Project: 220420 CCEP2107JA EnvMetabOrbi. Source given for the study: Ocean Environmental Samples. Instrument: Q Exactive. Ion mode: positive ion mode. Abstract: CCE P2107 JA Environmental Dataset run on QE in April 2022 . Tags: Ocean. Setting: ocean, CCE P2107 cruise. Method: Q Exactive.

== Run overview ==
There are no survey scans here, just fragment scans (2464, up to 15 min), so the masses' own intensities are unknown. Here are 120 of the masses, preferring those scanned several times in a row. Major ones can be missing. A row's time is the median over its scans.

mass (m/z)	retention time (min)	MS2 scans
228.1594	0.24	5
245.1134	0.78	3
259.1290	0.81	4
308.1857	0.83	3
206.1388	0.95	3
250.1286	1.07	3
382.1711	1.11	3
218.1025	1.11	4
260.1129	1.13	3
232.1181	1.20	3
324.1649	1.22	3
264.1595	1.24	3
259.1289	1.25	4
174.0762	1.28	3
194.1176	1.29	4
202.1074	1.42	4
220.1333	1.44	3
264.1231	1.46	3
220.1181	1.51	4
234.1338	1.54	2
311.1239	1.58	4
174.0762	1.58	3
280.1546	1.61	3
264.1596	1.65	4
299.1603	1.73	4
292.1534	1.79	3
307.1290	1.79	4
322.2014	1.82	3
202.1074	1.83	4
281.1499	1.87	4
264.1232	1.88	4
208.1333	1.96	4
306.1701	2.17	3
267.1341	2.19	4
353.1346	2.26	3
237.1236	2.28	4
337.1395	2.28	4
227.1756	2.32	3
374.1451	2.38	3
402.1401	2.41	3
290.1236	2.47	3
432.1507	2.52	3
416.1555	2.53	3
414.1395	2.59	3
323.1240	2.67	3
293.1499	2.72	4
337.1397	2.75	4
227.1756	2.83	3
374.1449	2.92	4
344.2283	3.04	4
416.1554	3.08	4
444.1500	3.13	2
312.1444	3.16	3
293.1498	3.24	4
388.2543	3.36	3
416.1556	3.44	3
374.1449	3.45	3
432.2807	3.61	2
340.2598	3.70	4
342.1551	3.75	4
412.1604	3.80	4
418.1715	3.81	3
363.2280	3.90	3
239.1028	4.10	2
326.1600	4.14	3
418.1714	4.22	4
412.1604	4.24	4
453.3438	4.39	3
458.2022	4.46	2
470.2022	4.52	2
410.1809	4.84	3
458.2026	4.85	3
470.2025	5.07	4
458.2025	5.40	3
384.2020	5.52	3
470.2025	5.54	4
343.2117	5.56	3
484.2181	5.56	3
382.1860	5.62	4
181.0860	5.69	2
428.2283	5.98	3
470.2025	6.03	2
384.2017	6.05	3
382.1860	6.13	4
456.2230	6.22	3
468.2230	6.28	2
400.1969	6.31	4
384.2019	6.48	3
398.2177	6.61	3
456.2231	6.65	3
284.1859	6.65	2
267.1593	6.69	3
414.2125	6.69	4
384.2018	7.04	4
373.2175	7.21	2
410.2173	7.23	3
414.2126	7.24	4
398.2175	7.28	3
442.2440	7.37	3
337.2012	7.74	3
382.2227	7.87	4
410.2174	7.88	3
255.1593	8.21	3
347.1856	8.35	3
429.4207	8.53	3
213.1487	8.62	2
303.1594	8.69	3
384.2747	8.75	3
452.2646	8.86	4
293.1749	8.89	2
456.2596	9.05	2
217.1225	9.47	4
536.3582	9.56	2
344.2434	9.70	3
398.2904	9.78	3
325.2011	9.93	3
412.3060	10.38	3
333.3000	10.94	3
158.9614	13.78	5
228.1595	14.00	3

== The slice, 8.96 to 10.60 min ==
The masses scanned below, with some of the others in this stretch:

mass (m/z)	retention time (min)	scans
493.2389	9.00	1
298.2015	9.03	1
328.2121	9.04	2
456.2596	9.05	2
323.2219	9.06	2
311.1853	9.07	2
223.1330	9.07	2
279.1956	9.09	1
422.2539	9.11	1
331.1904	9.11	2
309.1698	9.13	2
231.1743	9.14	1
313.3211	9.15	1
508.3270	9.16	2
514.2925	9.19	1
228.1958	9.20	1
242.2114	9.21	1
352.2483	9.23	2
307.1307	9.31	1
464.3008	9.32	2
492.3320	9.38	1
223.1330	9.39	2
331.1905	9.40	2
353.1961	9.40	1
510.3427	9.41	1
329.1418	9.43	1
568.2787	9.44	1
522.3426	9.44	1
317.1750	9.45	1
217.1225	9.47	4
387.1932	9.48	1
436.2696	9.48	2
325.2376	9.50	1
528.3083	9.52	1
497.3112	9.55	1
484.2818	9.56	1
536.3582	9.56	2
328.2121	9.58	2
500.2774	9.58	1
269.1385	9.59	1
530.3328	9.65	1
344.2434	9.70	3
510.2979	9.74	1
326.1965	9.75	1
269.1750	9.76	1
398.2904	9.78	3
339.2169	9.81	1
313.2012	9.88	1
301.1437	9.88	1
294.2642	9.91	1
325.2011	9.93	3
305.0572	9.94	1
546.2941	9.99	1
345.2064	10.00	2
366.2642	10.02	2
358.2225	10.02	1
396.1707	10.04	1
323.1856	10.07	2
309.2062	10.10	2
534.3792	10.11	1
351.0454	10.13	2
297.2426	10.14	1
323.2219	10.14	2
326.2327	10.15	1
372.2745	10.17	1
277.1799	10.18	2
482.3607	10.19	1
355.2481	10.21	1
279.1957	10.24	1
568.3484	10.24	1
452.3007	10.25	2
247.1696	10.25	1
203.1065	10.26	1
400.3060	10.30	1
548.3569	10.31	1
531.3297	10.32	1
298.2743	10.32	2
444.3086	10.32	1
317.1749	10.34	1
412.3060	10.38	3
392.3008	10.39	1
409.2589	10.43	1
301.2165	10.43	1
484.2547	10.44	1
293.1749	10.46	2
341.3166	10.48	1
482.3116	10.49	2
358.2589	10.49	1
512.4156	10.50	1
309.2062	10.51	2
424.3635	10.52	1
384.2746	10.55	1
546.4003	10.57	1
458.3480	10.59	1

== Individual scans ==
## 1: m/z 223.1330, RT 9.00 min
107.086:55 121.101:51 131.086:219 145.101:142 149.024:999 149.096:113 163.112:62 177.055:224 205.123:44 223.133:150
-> Ion C13H19O3+, likely [M+H]+ of C13H18O3; structure open. Much of the strong signal is not assigned to this ion.

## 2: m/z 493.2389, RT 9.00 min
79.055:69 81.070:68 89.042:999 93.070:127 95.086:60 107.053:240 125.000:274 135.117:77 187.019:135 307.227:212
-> Low-mass fragments fit 135.117 C10H15+, 95.086 C7H11+, 93.070 C7H9+, 81.070 C6H9+, 79.055 C6H7+.

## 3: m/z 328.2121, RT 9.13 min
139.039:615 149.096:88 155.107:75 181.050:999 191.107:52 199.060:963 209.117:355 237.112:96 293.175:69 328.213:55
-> Ion C17H30NO5+, likely [M+NH4]+ of C17H26O5; structure open. Estimated probability 0.87.
Annotated peaks:
m/z 139.039 C7H7O3+
m/z 149.096 C10H13O+
m/z 155.107 C9H15O2+
m/z 199.060 C9H11O5+
m/z 209.117 C12H17O3+
m/z 293.175 C17H25O4+ (loss of H2O + NH3)
m/z 328.213 C17H30NO5+ (precursor)

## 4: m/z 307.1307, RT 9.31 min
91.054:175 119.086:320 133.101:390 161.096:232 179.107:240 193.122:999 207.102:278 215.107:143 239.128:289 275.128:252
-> Tentative composition C14H24ClO5+. This ion alone may not settle the call. Estimated probability 0.89.
Annotated peaks:
m/z 91.054 C7H7+
m/z 119.086 C9H11+
m/z 161.096 C11H13O+
m/z 179.107 C11H15O2+
m/z 193.122 C12H17O2+
m/z 207.102 C12H15O3+
m/z 239.128 C13H19O4+

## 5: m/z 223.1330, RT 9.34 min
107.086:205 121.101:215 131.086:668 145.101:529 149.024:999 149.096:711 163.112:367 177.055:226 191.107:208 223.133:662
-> The ion is C13H19O3+. Estimated probability 1.00.
Annotated peaks:
m/z 107.086 C8H11+
m/z 121.101 C9H13+
m/z 131.086 C10H11+ (loss of C3H8O3)
m/z 145.101 C11H13+ (loss of C2H6O3)
m/z 149.096 C10H13O+ (loss of C3H6O2)
m/z 163.112 C11H15O+ (loss of C2H4O2)
m/z 191.107 C12H15O2+ (loss of CH4O)
m/z 223.133 C13H19O3+ (precursor)

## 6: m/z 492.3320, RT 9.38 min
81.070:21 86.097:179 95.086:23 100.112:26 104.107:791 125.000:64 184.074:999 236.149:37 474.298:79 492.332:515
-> Ranked ion formulas (unconfirmed): C28H46NO6+, score 0.87. If C28H46NO6+: assigned ions: 104.107 C5H14NO+, 86.097 C5H12N+.

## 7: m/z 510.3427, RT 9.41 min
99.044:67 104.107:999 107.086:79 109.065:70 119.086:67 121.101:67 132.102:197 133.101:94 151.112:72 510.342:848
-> [M+H]+ of C28H47NO7; probably LDGCC 18:4, CCC=CCC=CCC=CCC=CCCCCC(=O)OCC(O)COC(OCC[N+](C)(C)C)C(=O)[O-] or a near isomer. Estimated probability 0.72.
Annotated peaks:
m/z 99.044 C5H7O2+
m/z 104.107 C5H14NO+
m/z 107.086 C8H11+
m/z 109.065 C7H9O+
m/z 119.086 C9H11+
m/z 121.101 C9H13+
m/z 132.102 C6H14NO2+
m/z 151.112 C10H15O+
m/z 510.342 C28H48NO7+ (precursor)

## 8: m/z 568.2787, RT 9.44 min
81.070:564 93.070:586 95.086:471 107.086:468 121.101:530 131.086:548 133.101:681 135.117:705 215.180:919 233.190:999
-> Tentatively the lipid SQMG 16:3 (C25H42O11S, [M+NH4]+). Estimated probability 0.69.
Annotated peaks:
m/z 81.070 C6H9+
m/z 93.070 C7H9+
m/z 95.086 C7H11+
m/z 107.086 C8H11+
m/z 121.101 C9H13+
m/z 131.086 C10H11+
m/z 135.117 C10H15+
m/z 215.180 C16H23+
m/z 233.190 C16H25O+

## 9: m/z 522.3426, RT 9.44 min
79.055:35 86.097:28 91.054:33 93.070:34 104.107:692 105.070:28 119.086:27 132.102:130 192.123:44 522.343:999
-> Tentative composition C29H48NO7+. Estimated probability 0.75.
Annotated peaks:
m/z 79.055 C6H7+
m/z 86.097 C5H12N+
m/z 91.054 C7H7+
m/z 93.070 C7H9+
m/z 104.107 C5H14NO+
m/z 105.070 C8H9+
m/z 132.102 C6H14NO2+
m/z 192.123 C8H18NO4+
m/z 522.343 C29H48NO7+ (precursor)

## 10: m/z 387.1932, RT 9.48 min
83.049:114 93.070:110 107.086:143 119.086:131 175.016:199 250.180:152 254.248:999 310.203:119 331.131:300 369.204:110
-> Precursor loses C4H8 to 331.131. Low-mass fragments fit 119.086 C9H11+, 107.086 C8H11+, 93.070 C7H9+, 83.049 C5H7O+.

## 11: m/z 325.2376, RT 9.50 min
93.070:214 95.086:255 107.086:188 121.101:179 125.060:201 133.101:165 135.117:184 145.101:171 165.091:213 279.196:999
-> Ion C19H33O4+, likely [M+H]+ of C19H32O4; structure open. Estimated probability 0.87.
Annotated peaks:
m/z 93.070 C7H9+
m/z 95.086 C7H11+
m/z 107.086 C8H11+
m/z 121.101 C9H13+
m/z 125.060 C7H9O2+
m/z 135.117 C10H15+
m/z 145.101 C11H13+
m/z 165.091 C10H13O2+
m/z 279.196 C17H27O3+ (loss of C2H6O)

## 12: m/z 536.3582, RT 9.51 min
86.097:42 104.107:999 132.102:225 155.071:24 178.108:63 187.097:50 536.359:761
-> [M+H]+ of C30H49NO7; probably LDGCC 20:5, CCC=CCC=CCC=CCC=CCC=CCCCC(=O)OCC(O)COC(OCC[N+](C)(C)C)C(=O)[O-] or a near isomer. A better scan would help confirm this. Estimated probability 0.73.
Annotated peaks:
m/z 86.097 C5H12N+
m/z 104.107 C5H14NO+
m/z 132.102 C6H14NO2+
m/z 178.108 C7H16NO4+
m/z 187.097 C9H15O4+
m/z 536.359 C30H50NO7+ (precursor)

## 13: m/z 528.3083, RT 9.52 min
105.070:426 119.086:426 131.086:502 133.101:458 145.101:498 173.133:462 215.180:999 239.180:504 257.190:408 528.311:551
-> Tentatively the lipid LPC 19:5 (C27H46NO7P, [M+H]+). A better scan would help confirm this. Estimated probability 0.67.
Annotated peaks:
m/z 105.070 C8H9+
m/z 119.086 C9H11+
m/z 131.086 C10H11+
m/z 145.101 C11H13+
m/z 173.133 C13H17+
m/z 215.180 C16H23+
m/z 239.180 C18H23+
m/z 257.190 C18H25O+
m/z 528.311 C27H47NO7P+ (precursor)

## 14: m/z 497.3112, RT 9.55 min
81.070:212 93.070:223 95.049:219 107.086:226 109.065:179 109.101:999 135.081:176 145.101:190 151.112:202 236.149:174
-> Ion C27H45O8+, likely [M+H]+ of C27H44O8; structure open. Estimated probability 0.82.
Annotated peaks:
m/z 81.070 C6H9+
m/z 93.070 C7H9+
m/z 95.049 C6H7O+
m/z 107.086 C8H11+
m/z 109.065 C7H9O+
m/z 109.101 C8H13+
m/z 135.081 C9H11O+
m/z 145.101 C11H13+
m/z 151.112 C10H15O+

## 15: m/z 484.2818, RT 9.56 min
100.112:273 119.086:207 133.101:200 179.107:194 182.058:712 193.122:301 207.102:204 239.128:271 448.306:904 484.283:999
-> Precursor loses HCl to 448.306. Low-mass fragments fit 119.086 C9H11+, 100.112 C6H14N+.

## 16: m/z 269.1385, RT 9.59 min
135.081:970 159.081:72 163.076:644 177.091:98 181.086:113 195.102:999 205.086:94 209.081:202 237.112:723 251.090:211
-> Ion C14H21O5+, likely [M+H]+ of C14H20O5; structure open. Estimated probability 0.87.
Annotated peaks:
m/z 135.081 C9H11O+
m/z 159.081 C11H11O+
m/z 163.076 C10H11O2+
m/z 177.091 C11H13O2+ (loss of C3H8O3)
m/z 181.086 C10H13O3+ (loss of C4H8O2)
m/z 195.102 C11H15O3+ (loss of C3H6O2)
m/z 205.086 C12H13O3+
m/z 209.081 C11H13O4+ (loss of C3H8O)
m/z 237.112 C13H17O4+ (loss of CH4O)

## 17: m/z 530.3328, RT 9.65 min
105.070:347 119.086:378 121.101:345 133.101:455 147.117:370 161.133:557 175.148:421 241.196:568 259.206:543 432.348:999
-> Ranked ion formulas (unconfirmed): C27H48NO9+, score 0.82. If C27H48NO9+: assigned ions: 259.206 C18H27O+, 241.196 C18H25+, 175.148 C13H19+, 161.133 C12H17+, 147.117 C11H15+, 121.101 C9H13+, 119.086 C9H11+, 105.070 C8H9+.

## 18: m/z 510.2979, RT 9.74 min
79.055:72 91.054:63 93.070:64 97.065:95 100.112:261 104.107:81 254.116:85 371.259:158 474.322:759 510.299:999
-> Precursor loses HCl to 474.322. Low-mass fragments fit 104.107 C5H14NO+, 100.112 C6H14N+, 97.065 C6H9O+, 93.070 C7H9+, 91.054 C7H7+, 79.055 C6H7+.

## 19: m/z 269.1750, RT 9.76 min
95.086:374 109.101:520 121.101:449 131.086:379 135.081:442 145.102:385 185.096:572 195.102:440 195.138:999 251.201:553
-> Ion C15H25O4+, likely [M+H]+ of C15H24O4; structure open. A better scan would help confirm this. Estimated probability 0.77.
Annotated peaks:
m/z 95.086 C7H11+
m/z 109.101 C8H13+
m/z 121.101 C9H13+
m/z 131.086 C10H11+
m/z 135.081 C9H11O+
m/z 145.102 C11H13+
m/z 185.096 C13H13O+
m/z 195.102 C11H15O3+ (loss of C4H10O)
m/z 195.138 C12H19O2+ (loss of C3H6O2)

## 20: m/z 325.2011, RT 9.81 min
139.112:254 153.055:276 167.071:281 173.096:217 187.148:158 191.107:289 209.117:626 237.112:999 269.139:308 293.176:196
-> Ion C18H29O5+, likely [M+H]+ of C18H28O5; structure open. Estimated probability 0.75.
Annotated peaks:
m/z 139.112 C9H15O+
m/z 153.055 C8H9O3+
m/z 167.071 C9H11O3+
m/z 173.096 C12H13O+
m/z 187.148 C14H19+
m/z 191.107 C12H15O2+
m/z 209.117 C12H17O3+
m/z 237.112 C13H17O4+ (loss of C5H12O)
m/z 269.139 C14H21O5+ (loss of C4H8)

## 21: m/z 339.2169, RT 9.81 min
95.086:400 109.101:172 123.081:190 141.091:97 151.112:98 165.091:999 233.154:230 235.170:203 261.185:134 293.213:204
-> Ion C19H31O5+, likely [M+H]+ of C19H30O5; structure open. Estimated probability 0.89.
Annotated peaks:
m/z 95.086 C7H11+
m/z 109.101 C8H13+
m/z 123.081 C8H11O+
m/z 141.091 C8H13O2+
m/z 151.112 C10H15O+
m/z 165.091 C10H13O2+
m/z 233.154 C15H21O2+
m/z 235.170 C15H23O2+
m/z 261.185 C17H25O2+ (loss of C2H6O3)

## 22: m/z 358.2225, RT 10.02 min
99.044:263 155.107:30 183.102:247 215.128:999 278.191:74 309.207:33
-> Ion C18H32NO6+, likely [M+NH4]+ of C18H28O6; structure open. A better scan would help confirm this. Estimated probability 0.88.
Annotated peaks:
m/z 99.044 C5H7O2+
m/z 183.102 C10H15O3+
m/z 215.128 C11H19O4+

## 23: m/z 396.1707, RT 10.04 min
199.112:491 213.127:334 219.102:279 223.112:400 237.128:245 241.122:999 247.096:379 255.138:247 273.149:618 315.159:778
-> Reads as calcium adduct ion (CaC15H33N2O5Cl+). Estimated probability 0.53.

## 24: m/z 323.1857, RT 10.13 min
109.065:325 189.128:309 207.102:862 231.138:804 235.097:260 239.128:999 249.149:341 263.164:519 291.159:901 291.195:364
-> Ion C18H27O5+, likely [M+H]+ of C18H26O5; structure open. Estimated probability 0.87.
Annotated peaks:
m/z 109.065 C7H9O+
m/z 189.128 C13H17O+
m/z 207.102 C12H15O3+
m/z 231.138 C15H19O2+ (loss of C3H8O3)
m/z 235.097 C13H15O4+ (loss of C5H12O)
m/z 239.128 C13H19O4+ (loss of C5H8O)
m/z 249.149 C15H21O3+ (loss of C3H6O2)
m/z 263.164 C16H23O3+ (loss of C2H4O2)
m/z 291.159 C17H23O4+ (loss of CH4O)

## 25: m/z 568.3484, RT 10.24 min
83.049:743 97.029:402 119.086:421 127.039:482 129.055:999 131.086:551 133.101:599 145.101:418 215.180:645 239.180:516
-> Ion C30H50NO9+, likely [M+NH4]+ of C30H46O9; structure open. Estimated probability 0.77.
Annotated peaks:
m/z 83.049 C5H7O+
m/z 97.029 C5H5O2+
m/z 119.086 C9H11+
m/z 127.039 C6H7O3+
m/z 129.055 C6H9O3+
m/z 131.086 C10H11+
m/z 145.101 C11H13+
m/z 215.180 C16H23+
m/z 239.180 C18H23+

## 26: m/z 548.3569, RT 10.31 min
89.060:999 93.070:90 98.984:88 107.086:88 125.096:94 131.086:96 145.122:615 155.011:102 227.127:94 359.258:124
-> Low-mass fragments fit 145.122 C8H17O2+, 131.086 C10H11+, 125.096 C8H13O+, 107.086 C8H11+, 93.070 C7H9+, 89.060 C4H9O2+. Ranked ion formulas (unconfirmed): C31H50NO7+, score 0.15.

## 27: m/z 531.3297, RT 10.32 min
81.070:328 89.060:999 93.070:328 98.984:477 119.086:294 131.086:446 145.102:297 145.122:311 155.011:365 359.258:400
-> Ranked ion formulas (unconfirmed): C24H52O10P+, score 0.64; C29H48NaO7+, score 0.35. The first would be C24H51O10P as [M+H]+. If C24H52O10P+: fragment formulas: 155.011 C3H8O5P+, 145.122 C8H17O2+, 145.102 C11H13+, 131.086 C10H11+, 119.086 C9H11+, 98.984 H4O4P+, 93.070 C7H9+, 89.060 C4H9O2+, 81.070 C6H9+.

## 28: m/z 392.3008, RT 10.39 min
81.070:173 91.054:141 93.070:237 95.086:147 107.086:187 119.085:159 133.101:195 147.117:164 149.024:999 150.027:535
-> Low-mass fragments fit 147.117 C11H15+, 119.085 C9H11+, 107.086 C8H11+, 95.086 C7H11+, 93.070 C7H9+, 91.054 C7H7+, 81.070 C6H9+.

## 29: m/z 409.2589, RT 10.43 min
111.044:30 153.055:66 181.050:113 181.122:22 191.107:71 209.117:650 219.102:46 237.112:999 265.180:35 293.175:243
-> Ion C23H37O6+, likely [M+H]+ of C23H36O6; structure open. Estimated probability 0.85.
Annotated peaks:
m/z 153.055 C8H9O3+
m/z 181.050 C9H9O4+
m/z 191.107 C12H15O2+
m/z 209.117 C12H17O3+
m/z 219.102 C13H15O3+
m/z 237.112 C13H17O4+
m/z 293.175 C17H25O4+

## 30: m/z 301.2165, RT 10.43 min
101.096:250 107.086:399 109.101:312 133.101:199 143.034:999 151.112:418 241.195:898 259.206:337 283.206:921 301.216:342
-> The ion is C20H29O2+. Estimated probability 1.00.
Annotated peaks:
m/z 101.096 C6H13O+
m/z 107.086 C8H11+
m/z 109.101 C8H13+
m/z 151.112 C10H15O+
m/z 241.195 C18H25+ (loss of C2H4O2)
m/z 259.206 C18H27O+ (loss of C2H2O)
m/z 283.206 C20H27O+ (loss of H2O)
m/z 301.216 C20H29O2+ (precursor)

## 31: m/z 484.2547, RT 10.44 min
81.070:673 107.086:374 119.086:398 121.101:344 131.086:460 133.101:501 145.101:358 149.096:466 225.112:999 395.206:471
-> Tentative composition C24H38NO9+. Estimated probability 0.75.
Annotated peaks:
m/z 81.070 C6H9+
m/z 107.086 C8H11+
m/z 119.086 C9H11+
m/z 121.101 C9H13+
m/z 131.086 C10H11+
m/z 145.101 C11H13+
m/z 149.096 C10H13O+
m/z 225.112 C12H17O4+
m/z 395.206 C21H31O7+ (loss of C3H7NO2)

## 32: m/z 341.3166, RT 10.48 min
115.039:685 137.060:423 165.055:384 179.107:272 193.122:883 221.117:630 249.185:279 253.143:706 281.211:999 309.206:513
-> The ion is C20H41N2O2+. A better scan would help confirm this. Much of the strong signal is not assigned to this ion.

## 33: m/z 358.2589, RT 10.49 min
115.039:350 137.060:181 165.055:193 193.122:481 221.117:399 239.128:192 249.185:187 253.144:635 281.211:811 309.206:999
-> Ion C19H36NO5+, likely [M+NH4]+ of C19H32O5; structure open. Estimated probability 0.85.
Annotated peaks:
m/z 115.039 C5H7O3+
m/z 137.060 C8H9O2+
m/z 165.055 C9H9O3+
m/z 193.122 C12H17O2+
m/z 249.185 C16H25O2+
m/z 281.211 C17H29O3+ (loss of C2H7NO2)
m/z 309.206 C18H29O4+

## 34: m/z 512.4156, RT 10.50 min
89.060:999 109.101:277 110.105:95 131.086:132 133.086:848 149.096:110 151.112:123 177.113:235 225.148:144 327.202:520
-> Tentative composition C26H58NO8+. Estimated probability 0.64.
Ranked candidates for C26H54O8 [M+NH4]+:
Dodecylheptaglycol, CCCCCCCCCCCCOCCOCCOCCOCCOCCOCCOCCO (38%)
not listed (62%)
Annotated peaks:
m/z 89.060 C4H9O2+
m/z 109.101 C8H13+
m/z 131.086 C10H11+
m/z 149.096 C10H13O+
m/z 151.112 C10H15O+
m/z 177.113 C8H17O4+
m/z 225.148 C13H21O3+
m/z 327.202 C14H31O8+

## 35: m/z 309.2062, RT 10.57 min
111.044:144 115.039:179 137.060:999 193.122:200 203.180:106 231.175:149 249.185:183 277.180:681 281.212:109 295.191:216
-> The ion is C18H29O4+. Estimated probability 0.98.
Annotated peaks:
m/z 111.044 C6H7O2+
m/z 115.039 C5H7O3+
m/z 137.060 C8H9O2+
m/z 193.122 C12H17O2+
m/z 203.180 C15H23+
m/z 231.175 C16H23O+ (loss of C2H6O3)
m/z 249.185 C16H25O2+ (loss of C2H4O2)
m/z 277.180 C17H25O3+ (loss of CH4O)
m/z 281.212 C17H29O3+ (loss of CO)
m/z 295.191 C17H27O4+ (loss of CH2)

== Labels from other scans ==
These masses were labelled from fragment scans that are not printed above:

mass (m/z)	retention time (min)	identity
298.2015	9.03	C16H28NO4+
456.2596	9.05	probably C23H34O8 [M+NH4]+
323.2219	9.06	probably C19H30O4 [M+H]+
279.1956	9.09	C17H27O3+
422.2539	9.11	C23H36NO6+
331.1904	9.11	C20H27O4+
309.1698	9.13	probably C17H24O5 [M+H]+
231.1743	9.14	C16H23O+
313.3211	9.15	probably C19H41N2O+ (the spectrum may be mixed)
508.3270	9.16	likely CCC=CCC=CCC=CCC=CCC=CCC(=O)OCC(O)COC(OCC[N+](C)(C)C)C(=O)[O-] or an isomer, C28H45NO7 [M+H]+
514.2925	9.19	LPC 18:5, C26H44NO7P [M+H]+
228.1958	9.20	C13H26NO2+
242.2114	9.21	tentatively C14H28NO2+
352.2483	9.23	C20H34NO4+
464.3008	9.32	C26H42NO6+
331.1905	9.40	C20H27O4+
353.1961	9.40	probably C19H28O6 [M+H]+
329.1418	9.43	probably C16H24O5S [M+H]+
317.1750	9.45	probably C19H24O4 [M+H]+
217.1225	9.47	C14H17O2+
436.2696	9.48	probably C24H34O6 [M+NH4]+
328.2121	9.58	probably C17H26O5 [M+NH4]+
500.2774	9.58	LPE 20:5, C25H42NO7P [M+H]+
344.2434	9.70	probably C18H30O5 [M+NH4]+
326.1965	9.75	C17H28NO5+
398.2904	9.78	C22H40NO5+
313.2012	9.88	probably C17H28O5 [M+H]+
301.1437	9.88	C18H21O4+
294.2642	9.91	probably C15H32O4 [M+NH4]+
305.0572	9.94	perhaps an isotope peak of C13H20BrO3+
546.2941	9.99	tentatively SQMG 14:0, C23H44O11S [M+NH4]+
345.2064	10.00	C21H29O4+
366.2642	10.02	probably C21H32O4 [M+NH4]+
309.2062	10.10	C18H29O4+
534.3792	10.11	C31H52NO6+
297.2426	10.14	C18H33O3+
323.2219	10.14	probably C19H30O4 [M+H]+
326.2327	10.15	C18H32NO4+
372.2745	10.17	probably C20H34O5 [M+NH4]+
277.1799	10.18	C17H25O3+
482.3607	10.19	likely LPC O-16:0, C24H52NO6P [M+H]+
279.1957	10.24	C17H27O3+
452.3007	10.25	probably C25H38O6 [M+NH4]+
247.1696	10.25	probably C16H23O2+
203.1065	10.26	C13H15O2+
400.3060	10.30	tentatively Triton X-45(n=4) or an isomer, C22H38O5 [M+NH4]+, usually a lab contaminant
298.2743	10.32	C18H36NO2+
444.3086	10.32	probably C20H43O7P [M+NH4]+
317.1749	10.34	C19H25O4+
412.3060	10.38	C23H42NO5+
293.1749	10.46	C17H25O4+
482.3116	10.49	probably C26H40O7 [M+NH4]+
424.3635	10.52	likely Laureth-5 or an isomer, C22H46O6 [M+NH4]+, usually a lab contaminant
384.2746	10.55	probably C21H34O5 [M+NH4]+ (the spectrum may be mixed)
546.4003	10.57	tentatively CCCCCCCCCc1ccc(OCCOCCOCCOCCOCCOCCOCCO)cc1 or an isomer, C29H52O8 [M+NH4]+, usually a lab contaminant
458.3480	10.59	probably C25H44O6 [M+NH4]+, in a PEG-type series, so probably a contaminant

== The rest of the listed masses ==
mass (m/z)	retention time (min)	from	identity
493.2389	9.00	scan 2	unlabelled
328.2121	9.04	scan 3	probably C17H26O5 [M+NH4]+
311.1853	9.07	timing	probably [M+H]+ of the molecule that gives 328.2121 (C17H26O5)
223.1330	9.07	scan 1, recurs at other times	probably C13H18O3 [M+H]+ (the spectrum may be mixed) (perhaps background, or a peak's tail)
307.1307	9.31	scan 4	tentatively C14H24ClO5+
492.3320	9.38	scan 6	unlabelled
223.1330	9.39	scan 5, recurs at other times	C13H19O3+ (perhaps background, or a peak's tail)
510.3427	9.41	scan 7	likely LDGCC 18:4 or an isomer, C28H47NO7 [M+H]+
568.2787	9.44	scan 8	tentatively SQMG 16:3, C25H42O11S [M+NH4]+
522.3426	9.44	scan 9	tentatively C29H48NO7+
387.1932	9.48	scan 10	unlabelled
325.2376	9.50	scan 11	probably C19H32O4 [M+H]+
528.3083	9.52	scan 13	tentatively LPC 19:5, C27H46NO7P [M+H]+
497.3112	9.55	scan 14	probably C27H44O8 [M+H]+
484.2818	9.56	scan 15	unlabelled
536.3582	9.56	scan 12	likely LDGCC 20:5 or an isomer, C30H49NO7 [M+H]+
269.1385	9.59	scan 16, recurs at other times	probably C14H20O5 [M+H]+ (perhaps background, or a peak's tail)
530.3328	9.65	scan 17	unlabelled
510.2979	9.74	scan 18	unlabelled
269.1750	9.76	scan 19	probably C15H24O4 [M+H]+
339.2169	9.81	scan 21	probably C19H30O5 [M+H]+
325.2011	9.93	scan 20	probably C18H28O5 [M+H]+
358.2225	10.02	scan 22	probably C18H28O6 [M+NH4]+
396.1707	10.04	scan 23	probably a calcium adduct ion
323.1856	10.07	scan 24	probably C18H26O5 [M+H]+
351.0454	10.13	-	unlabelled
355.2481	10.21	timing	probably [M+H]+ of the molecule that gives 372.2745 (C20H34O5)
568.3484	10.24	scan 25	probably C30H46O9 [M+NH4]+
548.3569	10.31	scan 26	unlabelled
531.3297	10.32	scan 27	unlabelled
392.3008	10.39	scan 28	unlabelled
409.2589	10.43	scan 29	probably C23H36O6 [M+H]+
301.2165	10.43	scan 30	C20H29O2+
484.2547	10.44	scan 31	tentatively C24H38NO9+
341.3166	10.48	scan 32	probably C20H41N2O2+ (the spectrum may be mixed)
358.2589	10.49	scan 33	probably C19H32O5 [M+NH4]+
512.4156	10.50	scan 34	tentatively C26H58NO8+, in a PEG-type series, so probably a contaminant
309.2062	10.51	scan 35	C18H29O4+

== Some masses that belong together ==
- At 9.04 min, 2 masses probably come from one molecule, C17H26O5: 328.2121 [M+NH4]+ and 311.1853 [M+H]+.
- At 10.17 min, 2 masses probably come from one molecule, C20H34O5: 372.2745 [M+NH4]+ and 355.2481 [M+H]+.